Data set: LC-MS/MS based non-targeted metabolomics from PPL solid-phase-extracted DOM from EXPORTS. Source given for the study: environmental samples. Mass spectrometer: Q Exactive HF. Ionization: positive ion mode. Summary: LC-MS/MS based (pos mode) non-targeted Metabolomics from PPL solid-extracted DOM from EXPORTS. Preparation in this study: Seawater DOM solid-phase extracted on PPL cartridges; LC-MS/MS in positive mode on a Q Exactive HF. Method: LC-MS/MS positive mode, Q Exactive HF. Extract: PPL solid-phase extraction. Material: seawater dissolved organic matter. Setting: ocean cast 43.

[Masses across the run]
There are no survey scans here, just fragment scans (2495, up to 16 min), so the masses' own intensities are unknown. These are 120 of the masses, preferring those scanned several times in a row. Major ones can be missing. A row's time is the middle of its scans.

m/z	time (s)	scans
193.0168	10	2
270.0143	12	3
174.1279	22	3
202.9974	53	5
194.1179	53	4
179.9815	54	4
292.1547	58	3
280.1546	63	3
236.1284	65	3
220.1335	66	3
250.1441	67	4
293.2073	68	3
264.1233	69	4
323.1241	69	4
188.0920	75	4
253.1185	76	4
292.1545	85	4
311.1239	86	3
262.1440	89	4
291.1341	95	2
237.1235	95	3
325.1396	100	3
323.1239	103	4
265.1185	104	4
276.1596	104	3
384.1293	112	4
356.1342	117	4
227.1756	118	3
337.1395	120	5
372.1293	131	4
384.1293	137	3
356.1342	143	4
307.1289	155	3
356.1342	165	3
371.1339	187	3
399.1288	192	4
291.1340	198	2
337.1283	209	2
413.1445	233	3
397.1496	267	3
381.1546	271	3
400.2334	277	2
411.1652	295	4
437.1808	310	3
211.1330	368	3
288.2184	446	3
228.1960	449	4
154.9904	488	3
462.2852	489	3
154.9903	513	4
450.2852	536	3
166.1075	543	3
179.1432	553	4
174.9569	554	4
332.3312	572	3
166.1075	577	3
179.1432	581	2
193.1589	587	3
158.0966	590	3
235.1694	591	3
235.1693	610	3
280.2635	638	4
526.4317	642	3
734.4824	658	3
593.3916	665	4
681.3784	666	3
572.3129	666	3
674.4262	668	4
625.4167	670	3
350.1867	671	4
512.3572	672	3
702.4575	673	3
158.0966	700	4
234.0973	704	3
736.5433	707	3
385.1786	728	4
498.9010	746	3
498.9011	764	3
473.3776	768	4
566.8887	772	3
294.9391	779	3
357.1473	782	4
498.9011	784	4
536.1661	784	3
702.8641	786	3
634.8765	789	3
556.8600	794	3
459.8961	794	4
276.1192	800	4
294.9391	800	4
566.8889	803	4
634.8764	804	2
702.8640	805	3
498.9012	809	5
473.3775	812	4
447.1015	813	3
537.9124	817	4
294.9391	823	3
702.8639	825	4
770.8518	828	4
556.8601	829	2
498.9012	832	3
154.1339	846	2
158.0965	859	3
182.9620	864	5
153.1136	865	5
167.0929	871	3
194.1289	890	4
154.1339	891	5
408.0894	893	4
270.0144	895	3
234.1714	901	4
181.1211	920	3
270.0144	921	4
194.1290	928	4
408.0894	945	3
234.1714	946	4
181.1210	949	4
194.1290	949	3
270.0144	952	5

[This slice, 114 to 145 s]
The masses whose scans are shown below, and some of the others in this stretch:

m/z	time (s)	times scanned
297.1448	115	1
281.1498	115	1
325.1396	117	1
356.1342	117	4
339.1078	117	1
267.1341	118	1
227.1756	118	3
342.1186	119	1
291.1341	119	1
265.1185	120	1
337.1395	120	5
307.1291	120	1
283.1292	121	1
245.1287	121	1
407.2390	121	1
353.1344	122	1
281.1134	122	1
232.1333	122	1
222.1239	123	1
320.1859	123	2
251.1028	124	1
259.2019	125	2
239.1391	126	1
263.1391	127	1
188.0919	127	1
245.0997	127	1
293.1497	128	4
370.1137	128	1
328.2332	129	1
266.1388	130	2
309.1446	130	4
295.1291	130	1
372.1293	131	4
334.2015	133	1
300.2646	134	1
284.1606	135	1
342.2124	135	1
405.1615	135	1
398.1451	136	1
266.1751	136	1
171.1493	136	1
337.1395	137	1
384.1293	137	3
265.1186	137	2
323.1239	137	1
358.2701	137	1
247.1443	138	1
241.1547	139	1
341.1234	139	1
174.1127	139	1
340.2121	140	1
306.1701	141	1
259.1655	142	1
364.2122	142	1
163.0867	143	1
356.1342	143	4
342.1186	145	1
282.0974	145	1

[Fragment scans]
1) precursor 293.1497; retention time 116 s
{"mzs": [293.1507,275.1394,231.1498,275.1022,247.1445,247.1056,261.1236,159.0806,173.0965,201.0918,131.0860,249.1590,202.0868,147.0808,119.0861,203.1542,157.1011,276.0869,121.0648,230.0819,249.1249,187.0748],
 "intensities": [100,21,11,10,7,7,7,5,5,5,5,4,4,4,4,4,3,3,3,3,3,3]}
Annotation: Ion formula probably C15H21N2O4+.
Peak formulas, by exact mass:
- 293.1507 = C15H21N2O4+ precursor
- 275.1394 = C15H19N2O3+ loss of H2O
- 261.1236 = C14H17N2O3+ loss of CH4O
- 249.1249 = C13H17N2O3+ loss of C2H4O
- 247.1445 = C14H19N2O2+ loss of CH2O2
- 231.1498 = C14H19N2O+ loss of CH2O3
- 230.0819 = C13H12NO3+
- 203.1542 = C13H19N2+ loss of C2H2O4
- 202.0868 = C12H12NO2+ loss of C3H9NO2
- 201.0918 = C13H13O2+ loss of C2H8N2O2
- 173.0965 = C12H13O+
- 159.0806 = C11H11O+
- 157.1011 = C12H13+
- 147.0808 = C10H11O+
- 131.0860 = C10H11+
- 121.0648 = C8H9O+
- 119.0861 = C9H11+

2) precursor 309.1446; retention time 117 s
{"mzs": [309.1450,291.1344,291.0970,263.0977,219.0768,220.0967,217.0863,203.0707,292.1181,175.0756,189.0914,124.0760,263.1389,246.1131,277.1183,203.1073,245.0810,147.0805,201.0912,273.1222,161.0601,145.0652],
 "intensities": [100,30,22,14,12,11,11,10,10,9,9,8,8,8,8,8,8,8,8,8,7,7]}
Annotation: Likely formula C15H20N2O5 ([M+H]+, ion C15H21N2O5+).
Peak formulas, by exact mass:
- 309.1450 = C15H21N2O5+ precursor
- 292.1181 = C15H18NO5+ loss of NH3
- 291.1344 = C15H19N2O4+ loss of H2O
- 246.1131 = C14H16NO3+ loss of CH5NO2
- 245.0810 = C14H13O4+
- 220.0967 = C12H14NO3+ loss of C3H7NO2
- 219.0768 = C11H11N2O3+ loss of C4H10O2
- 217.0863 = C13H13O3+ loss of C2H8N2O2
- 203.1073 = C13H15O2+
- 203.0707 = C12H11O3+
- 201.0912 = C13H13O2+
- 189.0914 = C12H13O2+
- 175.0756 = C11H11O2+
- 161.0601 = C10H9O2+
- 147.0805 = C10H11O+
- 145.0652 = C10H9O+
- 124.0760 = C7H10NO+

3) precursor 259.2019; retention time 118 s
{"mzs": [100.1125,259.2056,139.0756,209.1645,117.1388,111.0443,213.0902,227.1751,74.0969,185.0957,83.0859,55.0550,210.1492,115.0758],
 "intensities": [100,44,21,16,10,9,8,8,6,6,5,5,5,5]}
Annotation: [M+H]+ of C13H26N2O3; best candidate, uncertain: 7-(6-aminohexylamino)-7-oxoheptanoic acid, NCCCCCCNC(=O)CCCCCC(=O)O.
Ranked candidates for C13H26N2O3 [M+H]+:
- 0.62 7-(6-aminohexylamino)-7-oxoheptanoic acid, NCCCCCCNC(=O)CCCCCC(=O)O
- 0.08 methyl 6-(6-aminohexylamino)-6-oxohexanoate, COC(=O)CCCCC(=O)NCCCCCCN
- 0.30 none of these
Peak formulas, by exact mass:
- 259.2056 = C13H27N2O3+ precursor
- 210.1492 = C12H20NO2+
- 139.0756 = C8H11O2+
- 117.1388 = C6H17N2+
- 115.0758 = C6H11O2+
- 111.0443 = C6H7O2+
- 100.1125 = C6H14N+
- 83.0859 = C6H11+
- 74.0969 = C4H12N+
- 55.0550 = C4H7+

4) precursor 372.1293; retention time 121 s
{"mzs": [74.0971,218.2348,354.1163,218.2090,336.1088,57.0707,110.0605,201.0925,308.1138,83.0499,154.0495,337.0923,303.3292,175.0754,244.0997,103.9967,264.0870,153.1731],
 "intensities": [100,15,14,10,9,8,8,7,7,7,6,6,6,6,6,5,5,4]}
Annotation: Ion formula probably C16H22NO9+.
Peak formulas, by exact mass:
- 337.0923 = C16H17O8+ loss of H2O + NH3
- 336.1088 = C16H18NO7+ loss of 2 H2O
- 308.1138 = C15H18NO6+ loss of CH2O2 + H2O
- 264.0870 = C13H14NO5+
- 201.0925 = C13H13O2+
- 175.0754 = C11H11O2+
- 154.0495 = C7H8NO3+
- 110.0605 = C6H8NO+
- 83.0499 = C5H7O+
- 74.0971 = C4H12N+
- 57.0707 = C4H9+

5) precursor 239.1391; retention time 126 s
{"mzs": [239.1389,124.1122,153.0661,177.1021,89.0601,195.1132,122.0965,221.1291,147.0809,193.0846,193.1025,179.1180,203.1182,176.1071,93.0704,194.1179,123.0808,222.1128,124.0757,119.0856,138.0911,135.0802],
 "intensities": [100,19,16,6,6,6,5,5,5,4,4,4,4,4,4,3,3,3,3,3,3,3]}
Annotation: Likely formula C12H18N2O3 ([M+H]+, ion C12H19N2O3+).
Peak formulas, by exact mass:
- 239.1389 = C12H19N2O3+ precursor
- 222.1128 = C12H16NO3+ loss of NH3
- 221.1291 = C12H17N2O2+ loss of H2O
- 203.1182 = C12H15N2O+ loss of 2 H2O
- 195.1132 = C10H15N2O2+ loss of C2H4O
- 194.1179 = C11H16NO2+ loss of CH3NO
- 179.1180 = C10H15N2O+ loss of C2H4O2
- 177.1021 = C10H13N2O+ loss of C2H6O2
- 176.1071 = C11H14NO+ loss of CH5NO2
- 153.0661 = C7H9N2O2+ loss of C5H10O
- 147.0809 = C10H11O+ loss of C2H8N2O2
- 138.0911 = C8H12NO+
- 135.0802 = C9H11O+
- 124.1122 = C8H14N+
- 124.0757 = C7H10NO+
- 123.0808 = C8H11O+
- 122.0965 = C8H12N+
- 119.0856 = C9H11+
- 93.0704 = C7H9+

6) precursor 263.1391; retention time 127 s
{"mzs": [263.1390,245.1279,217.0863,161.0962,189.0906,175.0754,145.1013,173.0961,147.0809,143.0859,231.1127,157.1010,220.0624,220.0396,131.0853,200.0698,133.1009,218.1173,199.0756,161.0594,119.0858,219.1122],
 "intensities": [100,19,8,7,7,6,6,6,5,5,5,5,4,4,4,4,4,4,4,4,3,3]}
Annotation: The ion is C14H19N2O3+.
Peak formulas, by exact mass:
- 263.1390 = C14H19N2O3+ precursor
- 231.1127 = C13H15N2O2+ loss of CH4O
- 217.0863 = C13H13O3+ loss of CH6N2
- 199.0756 = C13H11O2+
- 175.0754 = C11H11O2+ loss of C3H8N2O
- 173.0961 = C12H13O+ loss of C2H6N2O2
- 161.0962 = C11H13O+
- 161.0594 = C10H9O2+
- 157.1010 = C12H13+
- 147.0809 = C10H11O+
- 145.1013 = C11H13+
- 143.0859 = C11H11+
- 133.1009 = C10H13+
- 131.0853 = C10H11+
- 119.0858 = C9H11+

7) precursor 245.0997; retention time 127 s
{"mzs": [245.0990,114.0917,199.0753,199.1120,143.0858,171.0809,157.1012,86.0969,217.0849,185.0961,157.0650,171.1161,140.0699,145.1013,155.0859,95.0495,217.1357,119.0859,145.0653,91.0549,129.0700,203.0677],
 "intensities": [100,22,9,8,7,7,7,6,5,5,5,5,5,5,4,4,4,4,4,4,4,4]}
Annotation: Fragments with one fitting formula: 157.0650 C11H9O+, 155.0859 C12H11+, 145.1013 C11H13+, 143.0858 C11H11+, 129.0700 C10H9+, 119.0859 C9H11+, 114.0917 C6H12NO+, 95.0495 C6H7O+, 91.0549 C7H7+, 86.0969 C5H12N+.

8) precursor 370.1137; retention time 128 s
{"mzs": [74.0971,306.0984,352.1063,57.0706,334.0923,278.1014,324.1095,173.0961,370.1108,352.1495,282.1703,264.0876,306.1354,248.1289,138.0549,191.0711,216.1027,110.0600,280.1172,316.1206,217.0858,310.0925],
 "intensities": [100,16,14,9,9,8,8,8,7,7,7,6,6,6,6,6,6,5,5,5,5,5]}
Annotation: Ion formula probably C16H20NO9+.
Peak formulas, by exact mass:
- 370.1108 = C16H20NO9+ precursor
- 324.1095 = C15H18NO7+ loss of CH2O2
- 310.0925 = C14H16NO7+ loss of C2H4O2
- 306.0984 = C15H16NO6+ loss of CH2O2 + H2O
- 264.0876 = C13H14NO5+
- 248.1289 = C14H18NO3+
- 217.0858 = C13H13O3+
- 216.1027 = C13H14NO2+
- 191.0711 = C11H11O3+
- 173.0961 = C12H13O+
- 138.0549 = C7H8NO2+
- 110.0600 = C6H8NO+
- 74.0971 = C4H12N+
- 57.0706 = C4H9+

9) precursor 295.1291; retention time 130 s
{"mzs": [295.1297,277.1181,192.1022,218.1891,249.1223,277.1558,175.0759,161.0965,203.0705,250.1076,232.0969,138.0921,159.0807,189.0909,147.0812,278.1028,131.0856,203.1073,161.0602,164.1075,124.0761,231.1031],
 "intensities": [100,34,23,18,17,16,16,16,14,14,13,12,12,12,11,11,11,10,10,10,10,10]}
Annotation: Likely formula C14H18N2O5 ([M+H]+, ion C14H19N2O5+).
Ranked candidates for C14H18N2O5 [M+H]+:
- 0.27 NC(=O)CCC(NC(Cc1ccccc1)C(=O)O)C(=O)O
- 0.08 Aspartame, COC(=O)C(Cc1ccccc1)NC(=O)C(N)CC(=O)O
- 0.04 COc1cc(C=CCNC(CC(N)=O)C(=O)O)ccc1O
- 0.61 none of these
Peak formulas, by exact mass:
- 295.1297 = C14H19N2O5+ precursor
- 278.1028 = C14H16NO5+ loss of NH3
- 250.1076 = C13H16NO4+ loss of CH3NO
- 232.0969 = C13H14NO3+ loss of CH5NO2
- 203.1073 = C13H15O2+ loss of CH4N2O3
- 203.0705 = C12H11O3+ loss of C2H8N2O2
- 192.1022 = C11H14NO2+
- 189.0909 = C12H13O2+
- 175.0759 = C11H11O2+
- 164.1075 = C10H14NO+
- 161.0965 = C11H13O+
- 161.0602 = C10H9O2+
- 159.0807 = C11H11O+
- 147.0812 = C10H11O+
- 138.0921 = C8H12NO+
- 131.0856 = C10H11+
- 124.0761 = C7H10NO+

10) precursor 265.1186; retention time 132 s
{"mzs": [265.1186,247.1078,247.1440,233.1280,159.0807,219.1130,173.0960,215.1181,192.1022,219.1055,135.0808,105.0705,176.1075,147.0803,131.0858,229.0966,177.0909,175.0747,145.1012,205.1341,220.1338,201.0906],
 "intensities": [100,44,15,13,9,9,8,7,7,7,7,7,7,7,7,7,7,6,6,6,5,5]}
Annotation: Likely formula C13H16N2O4 ([M+H]+, ion C13H17N2O4+).
Ranked candidates for C13H16N2O4 [M+H]+:
- 0.19 COc1ccc(C2=NNC(=O)CC2CO)cc1OC
- 0.81 none of these
Peak formulas, by exact mass:
- 265.1186 = C13H17N2O4+ precursor
- 247.1078 = C13H15N2O3+ loss of H2O
- 219.1130 = C12H15N2O2+ loss of CH2O2
- 192.1022 = C11H14NO2+ loss of C2H3NO2
- 177.0909 = C11H13O2+ loss of C2H4N2O2
- 176.1075 = C11H14NO+ loss of C2H3NO3
- 173.0960 = C12H13O+ loss of CH4N2O3
- 159.0807 = C11H11O+
- 147.0803 = C10H11O+
- 145.1012 = C11H13+
- 135.0808 = C9H11O+
- 131.0858 = C10H11+
- 105.0705 = C8H9+

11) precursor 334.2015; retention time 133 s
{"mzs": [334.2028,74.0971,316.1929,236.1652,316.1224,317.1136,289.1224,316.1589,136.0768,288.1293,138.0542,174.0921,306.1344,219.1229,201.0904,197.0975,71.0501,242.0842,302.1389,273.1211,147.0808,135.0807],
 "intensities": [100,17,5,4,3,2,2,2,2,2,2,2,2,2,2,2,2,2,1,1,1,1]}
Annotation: The ion is C19H28NO4+.
Peak formulas, by exact mass:
- 334.2028 = C19H28NO4+ precursor
- 236.1652 = C14H22NO2+ loss of C5H6O2
- 174.0921 = C11H12NO+
- 147.0808 = C10H11O+
- 136.0768 = C8H10NO+
- 135.0807 = C9H11O+
- 74.0971 = C4H12N+
- 71.0501 = C4H7O+

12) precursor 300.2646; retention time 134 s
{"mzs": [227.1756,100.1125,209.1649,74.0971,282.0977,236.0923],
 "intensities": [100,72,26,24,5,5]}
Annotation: Candidate ion formulas, none certain: C16H34N3O2+, score 0.55. Top candidate: [M+H]+ of C16H33N3O2. Assuming C16H34N3O2+: assigned product ions: 227.1756 C12H23N2O2+, 100.1125 C6H14N+, 74.0971 C4H12N+.

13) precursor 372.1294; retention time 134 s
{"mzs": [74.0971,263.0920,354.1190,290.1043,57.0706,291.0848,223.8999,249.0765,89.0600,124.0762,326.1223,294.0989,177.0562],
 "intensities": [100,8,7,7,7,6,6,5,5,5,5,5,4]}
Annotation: The ion is C16H22NO9+. This scan alone may not settle the call.
Peak formulas, by exact mass:
- 354.1190 = C16H20NO8+ loss of H2O
- 294.0989 = C14H16NO6+ loss of C2H6O3
- 290.1043 = C15H16NO5+
- 263.0920 = C14H15O5+
- 249.0765 = C13H13O5+
- 177.0562 = C10H9O3+
- 124.0762 = C7H10NO+
- 89.0600 = C4H9O2+
- 74.0971 = C4H12N+
- 57.0706 = C4H9+

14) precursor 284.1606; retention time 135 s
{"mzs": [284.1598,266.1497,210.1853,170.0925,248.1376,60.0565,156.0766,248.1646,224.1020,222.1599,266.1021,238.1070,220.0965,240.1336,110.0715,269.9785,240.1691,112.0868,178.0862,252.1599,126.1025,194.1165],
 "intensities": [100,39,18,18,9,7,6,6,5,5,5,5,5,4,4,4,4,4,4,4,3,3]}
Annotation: Fragments with one fitting formula: 170.0925 C7H12N3O2+, 110.0715 C5H8N3+.

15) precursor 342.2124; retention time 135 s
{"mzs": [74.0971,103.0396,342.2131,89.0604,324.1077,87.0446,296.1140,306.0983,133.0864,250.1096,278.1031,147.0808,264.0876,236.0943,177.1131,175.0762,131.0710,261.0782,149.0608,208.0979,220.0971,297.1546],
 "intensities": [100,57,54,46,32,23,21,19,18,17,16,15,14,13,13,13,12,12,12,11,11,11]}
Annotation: Ion formula probably C14H32NO8+.
Peak formulas, by exact mass:
- 342.2131 = C14H32NO8+ precursor
- 297.1546 = C12H25O8+ loss of C2H7N
- 177.1131 = C8H17O4+
- 175.0762 = C11H11O2+
- 149.0608 = C9H9O2+
- 147.0808 = C10H11O+
- 133.0864 = C6H13O3+
- 131.0710 = C6H11O3+
- 103.0396 = C4H7O3+
- 89.0604 = C4H9O2+
- 87.0446 = C4H7O2+

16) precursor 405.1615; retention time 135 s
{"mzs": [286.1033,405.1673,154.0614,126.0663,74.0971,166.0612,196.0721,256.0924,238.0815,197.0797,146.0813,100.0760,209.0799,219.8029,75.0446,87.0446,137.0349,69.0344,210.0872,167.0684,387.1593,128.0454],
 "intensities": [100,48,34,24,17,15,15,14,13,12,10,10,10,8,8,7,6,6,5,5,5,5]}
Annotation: Fragments with one fitting formula: 166.0612 C7H8N3O2+, 154.0614 C6H8N3O2+, 146.0813 C6H12NO3+, 126.0663 C5H8N3O+, 100.0760 C5H10NO+, 87.0446 C4H7O2+, 75.0446 C3H7O2+, 74.0971 C4H12N+.

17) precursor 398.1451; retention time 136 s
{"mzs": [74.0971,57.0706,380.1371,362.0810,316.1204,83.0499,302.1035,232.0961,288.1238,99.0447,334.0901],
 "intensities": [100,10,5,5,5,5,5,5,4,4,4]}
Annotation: Ion formula probably C18H24NO9+. This scan alone may not settle the call.
Peak formulas, by exact mass:
- 302.1035 = C16H16NO5+
- 288.1238 = C16H18NO4+
- 99.0447 = C5H7O2+
- 83.0499 = C5H7O+
- 74.0971 = C4H12N+
- 57.0706 = C4H9+

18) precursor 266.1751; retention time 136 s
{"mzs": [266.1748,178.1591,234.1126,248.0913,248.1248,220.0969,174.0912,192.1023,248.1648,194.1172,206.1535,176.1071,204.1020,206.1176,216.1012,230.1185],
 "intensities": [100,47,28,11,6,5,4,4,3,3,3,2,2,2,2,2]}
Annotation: The ion is C15H24NO3+.

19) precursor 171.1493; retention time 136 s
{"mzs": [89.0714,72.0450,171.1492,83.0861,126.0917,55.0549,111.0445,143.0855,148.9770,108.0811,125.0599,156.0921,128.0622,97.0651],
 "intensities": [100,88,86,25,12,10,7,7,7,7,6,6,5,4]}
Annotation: Likely formula C9H18N2O ([M+H]+, ion C9H19N2O+).
Ranked candidates for C9H18N2O [M+H]+:
- 0.14 3-Cyclohexyl-1,1-dimethylurea, CN(C)C(=O)NC1CCCCC1
- 0.86 none of these
Peak formulas, by exact mass:
- 171.1492 = C9H19N2O+ precursor
- 126.0917 = C7H12NO+ loss of C2H7N
- 108.0811 = C7H10N+
- 97.0651 = C6H9O+ loss of C3H10N2
- 89.0714 = C3H9N2O+ loss of C6H10
- 83.0861 = C6H11+ loss of C3H8N2O
- 72.0450 = C3H6NO+ loss of C6H13N
- 55.0549 = C4H7+

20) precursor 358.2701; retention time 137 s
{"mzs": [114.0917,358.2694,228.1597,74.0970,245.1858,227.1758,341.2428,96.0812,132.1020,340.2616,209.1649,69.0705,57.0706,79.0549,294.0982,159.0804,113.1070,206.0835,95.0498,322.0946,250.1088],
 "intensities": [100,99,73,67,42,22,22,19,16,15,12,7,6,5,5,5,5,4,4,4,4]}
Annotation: [M+H]+ of C18H35N3O4; best candidate, uncertain: 6-[6-(6-aminohexanoylamino)hexanoylamino]hexanoic acid, NCCCCCC(=O)NCCCCCC(=O)NCCCCCC(=O)O.
Ranked candidates for C18H35N3O4 [M+H]+:
- 0.69 6-[6-(6-aminohexanoylamino)hexanoylamino]hexanoic acid, NCCCCCC(=O)NCCCCCC(=O)NCCCCCC(=O)O
- 0.31 none of these
Peak formulas, by exact mass:
- 358.2694 = C18H36N3O4+ precursor
- 340.2616 = C18H34N3O3+ loss of H2O
- 228.1597 = C12H22NO3+
- 227.1758 = C12H23N2O2+
- 209.1649 = C12H21N2O+
- 159.0804 = C11H11O+
- 132.1020 = C6H14NO2+
- 114.0917 = C6H12NO+
- 113.1070 = C6H13N2+
- 96.0812 = C6H10N+
- 95.0498 = C6H7O+
- 79.0549 = C6H7+
- 74.0970 = C4H12N+
- 69.0705 = C5H9+
- 57.0706 = C4H9+

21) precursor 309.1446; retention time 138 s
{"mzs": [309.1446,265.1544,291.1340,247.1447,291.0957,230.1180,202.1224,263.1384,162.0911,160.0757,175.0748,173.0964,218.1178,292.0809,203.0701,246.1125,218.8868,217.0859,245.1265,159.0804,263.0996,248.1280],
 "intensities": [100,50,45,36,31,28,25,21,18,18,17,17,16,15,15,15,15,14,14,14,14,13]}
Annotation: The ion is C15H21N2O5+.
Peak formulas, by exact mass:
- 309.1446 = C15H21N2O5+ precursor
- 247.1447 = C14H19N2O2+ loss of CH2O3
- 246.1125 = C14H16NO3+ loss of CH5NO2
- 230.1180 = C14H16NO2+ loss of CH5NO3
- 218.1178 = C13H16NO2+ loss of C2H5NO3
- 217.0859 = C13H13O3+ loss of C2H8N2O2
- 203.0701 = C12H11O3+
- 202.1224 = C13H16NO+
- 173.0964 = C12H13O+
- 162.0911 = C10H12NO+
- 160.0757 = C10H10NO+
- 159.0804 = C11H11O+

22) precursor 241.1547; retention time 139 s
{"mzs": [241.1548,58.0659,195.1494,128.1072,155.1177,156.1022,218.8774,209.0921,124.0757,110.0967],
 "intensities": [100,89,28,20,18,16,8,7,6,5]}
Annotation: The ion is C12H21N2O3+.
Peak formulas, by exact mass:
- 241.1548 = C12H21N2O3+ precursor
- 195.1494 = C11H19N2O+ loss of CH2O2
- 156.1022 = C8H14NO2+ loss of C4H7NO
- 155.1177 = C8H15N2O+ loss of C4H6O2
- 128.1072 = C7H14NO+
- 124.0757 = C7H10NO+
- 110.0967 = C7H12N+
- 58.0659 = C3H8N+

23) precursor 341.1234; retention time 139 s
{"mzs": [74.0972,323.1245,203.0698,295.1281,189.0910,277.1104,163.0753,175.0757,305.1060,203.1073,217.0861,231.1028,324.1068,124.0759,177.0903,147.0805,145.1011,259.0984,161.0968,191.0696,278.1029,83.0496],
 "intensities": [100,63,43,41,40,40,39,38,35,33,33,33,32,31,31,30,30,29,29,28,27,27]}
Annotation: Ion formula probably C16H21O8+. This scan alone may not settle the call.

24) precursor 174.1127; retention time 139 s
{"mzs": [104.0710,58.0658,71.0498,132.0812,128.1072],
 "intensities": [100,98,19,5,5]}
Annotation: Likely formula C8H15NO3 ([M+H]+, ion C8H16NO3+).
Peak formulas, by exact mass:
- 128.1072 = C7H14NO+ loss of CH2O2
- 104.0710 = C4H10NO2+ loss of C4H6O
- 71.0498 = C4H7O+
- 58.0658 = C3H8N+

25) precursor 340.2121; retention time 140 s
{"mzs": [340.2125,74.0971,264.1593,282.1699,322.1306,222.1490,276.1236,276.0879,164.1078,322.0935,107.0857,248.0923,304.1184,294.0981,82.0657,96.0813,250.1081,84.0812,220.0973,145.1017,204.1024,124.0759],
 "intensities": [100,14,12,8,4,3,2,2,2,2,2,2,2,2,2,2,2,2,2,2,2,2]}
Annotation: Ion formula probably C18H30NO5+.

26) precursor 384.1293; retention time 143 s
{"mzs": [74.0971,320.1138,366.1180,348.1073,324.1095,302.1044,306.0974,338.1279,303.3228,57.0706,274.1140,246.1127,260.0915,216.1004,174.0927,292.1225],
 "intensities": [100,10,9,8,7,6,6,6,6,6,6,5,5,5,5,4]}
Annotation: Ion formula probably C17H22NO9+. This scan alone may not settle the call.
Peak formulas, by exact mass:
- 324.1095 = C15H18NO7+ loss of C2H4O2
- 320.1138 = C16H18NO6+ loss of CH2O2 + H2O
- 306.0974 = C15H16NO6+ loss of C2H6O3
- 246.1127 = C14H16NO3+
- 174.0927 = C11H12NO+
- 74.0971 = C4H12N+
- 57.0706 = C4H9+

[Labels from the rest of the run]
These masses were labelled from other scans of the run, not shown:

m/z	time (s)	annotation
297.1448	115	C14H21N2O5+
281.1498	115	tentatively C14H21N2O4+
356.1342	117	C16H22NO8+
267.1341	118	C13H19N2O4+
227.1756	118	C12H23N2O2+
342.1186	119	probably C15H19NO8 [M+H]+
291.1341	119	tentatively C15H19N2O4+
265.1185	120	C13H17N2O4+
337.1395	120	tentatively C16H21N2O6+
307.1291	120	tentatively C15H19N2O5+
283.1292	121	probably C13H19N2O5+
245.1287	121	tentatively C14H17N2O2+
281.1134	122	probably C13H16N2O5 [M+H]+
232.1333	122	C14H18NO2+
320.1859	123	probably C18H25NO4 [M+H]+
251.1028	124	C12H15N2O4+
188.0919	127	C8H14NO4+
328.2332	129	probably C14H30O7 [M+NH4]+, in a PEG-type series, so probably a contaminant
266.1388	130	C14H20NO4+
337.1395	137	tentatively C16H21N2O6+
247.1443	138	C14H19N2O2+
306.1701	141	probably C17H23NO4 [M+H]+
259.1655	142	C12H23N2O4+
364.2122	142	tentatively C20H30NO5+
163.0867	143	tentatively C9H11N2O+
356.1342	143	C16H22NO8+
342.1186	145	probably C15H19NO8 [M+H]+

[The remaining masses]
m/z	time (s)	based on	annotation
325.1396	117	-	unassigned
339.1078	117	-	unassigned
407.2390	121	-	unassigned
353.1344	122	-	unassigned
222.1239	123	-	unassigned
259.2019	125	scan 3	tentatively 7-(6-aminohexylamino)-7-oxoheptanoic acid, C13H26N2O3 [M+H]+, usually a lab contaminant
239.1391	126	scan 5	probably C12H18N2O3 [M+H]+
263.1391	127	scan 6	C14H19N2O3+
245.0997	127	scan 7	unassigned
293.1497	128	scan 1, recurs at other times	tentatively C15H21N2O4+ (perhaps background, or a peak's tail)
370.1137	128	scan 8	tentatively C16H20NO9+
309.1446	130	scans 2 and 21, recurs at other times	probably C15H20N2O5 [M+H]+ (perhaps background, or a peak's tail)
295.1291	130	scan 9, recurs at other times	probably C14H18N2O5 [M+H]+ (perhaps background, or a peak's tail)
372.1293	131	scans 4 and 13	tentatively C16H22NO9+
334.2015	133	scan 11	C19H28NO4+
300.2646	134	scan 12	unassigned
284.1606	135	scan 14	unassigned
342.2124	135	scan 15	tentatively C14H32NO8+
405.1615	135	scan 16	unassigned
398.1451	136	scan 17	tentatively C18H24NO9+
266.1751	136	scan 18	probably C15H24NO3+
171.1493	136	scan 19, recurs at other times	probably C9H18N2O [M+H]+ (perhaps background, or a peak's tail)
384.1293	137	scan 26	tentatively C17H22NO9+
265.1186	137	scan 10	probably C13H16N2O4 [M+H]+
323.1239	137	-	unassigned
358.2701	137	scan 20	tentatively 6-[6-(6-aminohexanoylamino)hexanoylamino]hexanoic acid, C18H35N3O4 [M+H]+, usually a lab contaminant
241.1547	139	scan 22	C12H21N2O3+
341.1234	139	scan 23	tentatively C16H21O8+
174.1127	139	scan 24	probably C8H15NO3 [M+H]+
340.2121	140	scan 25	tentatively C18H30NO5+
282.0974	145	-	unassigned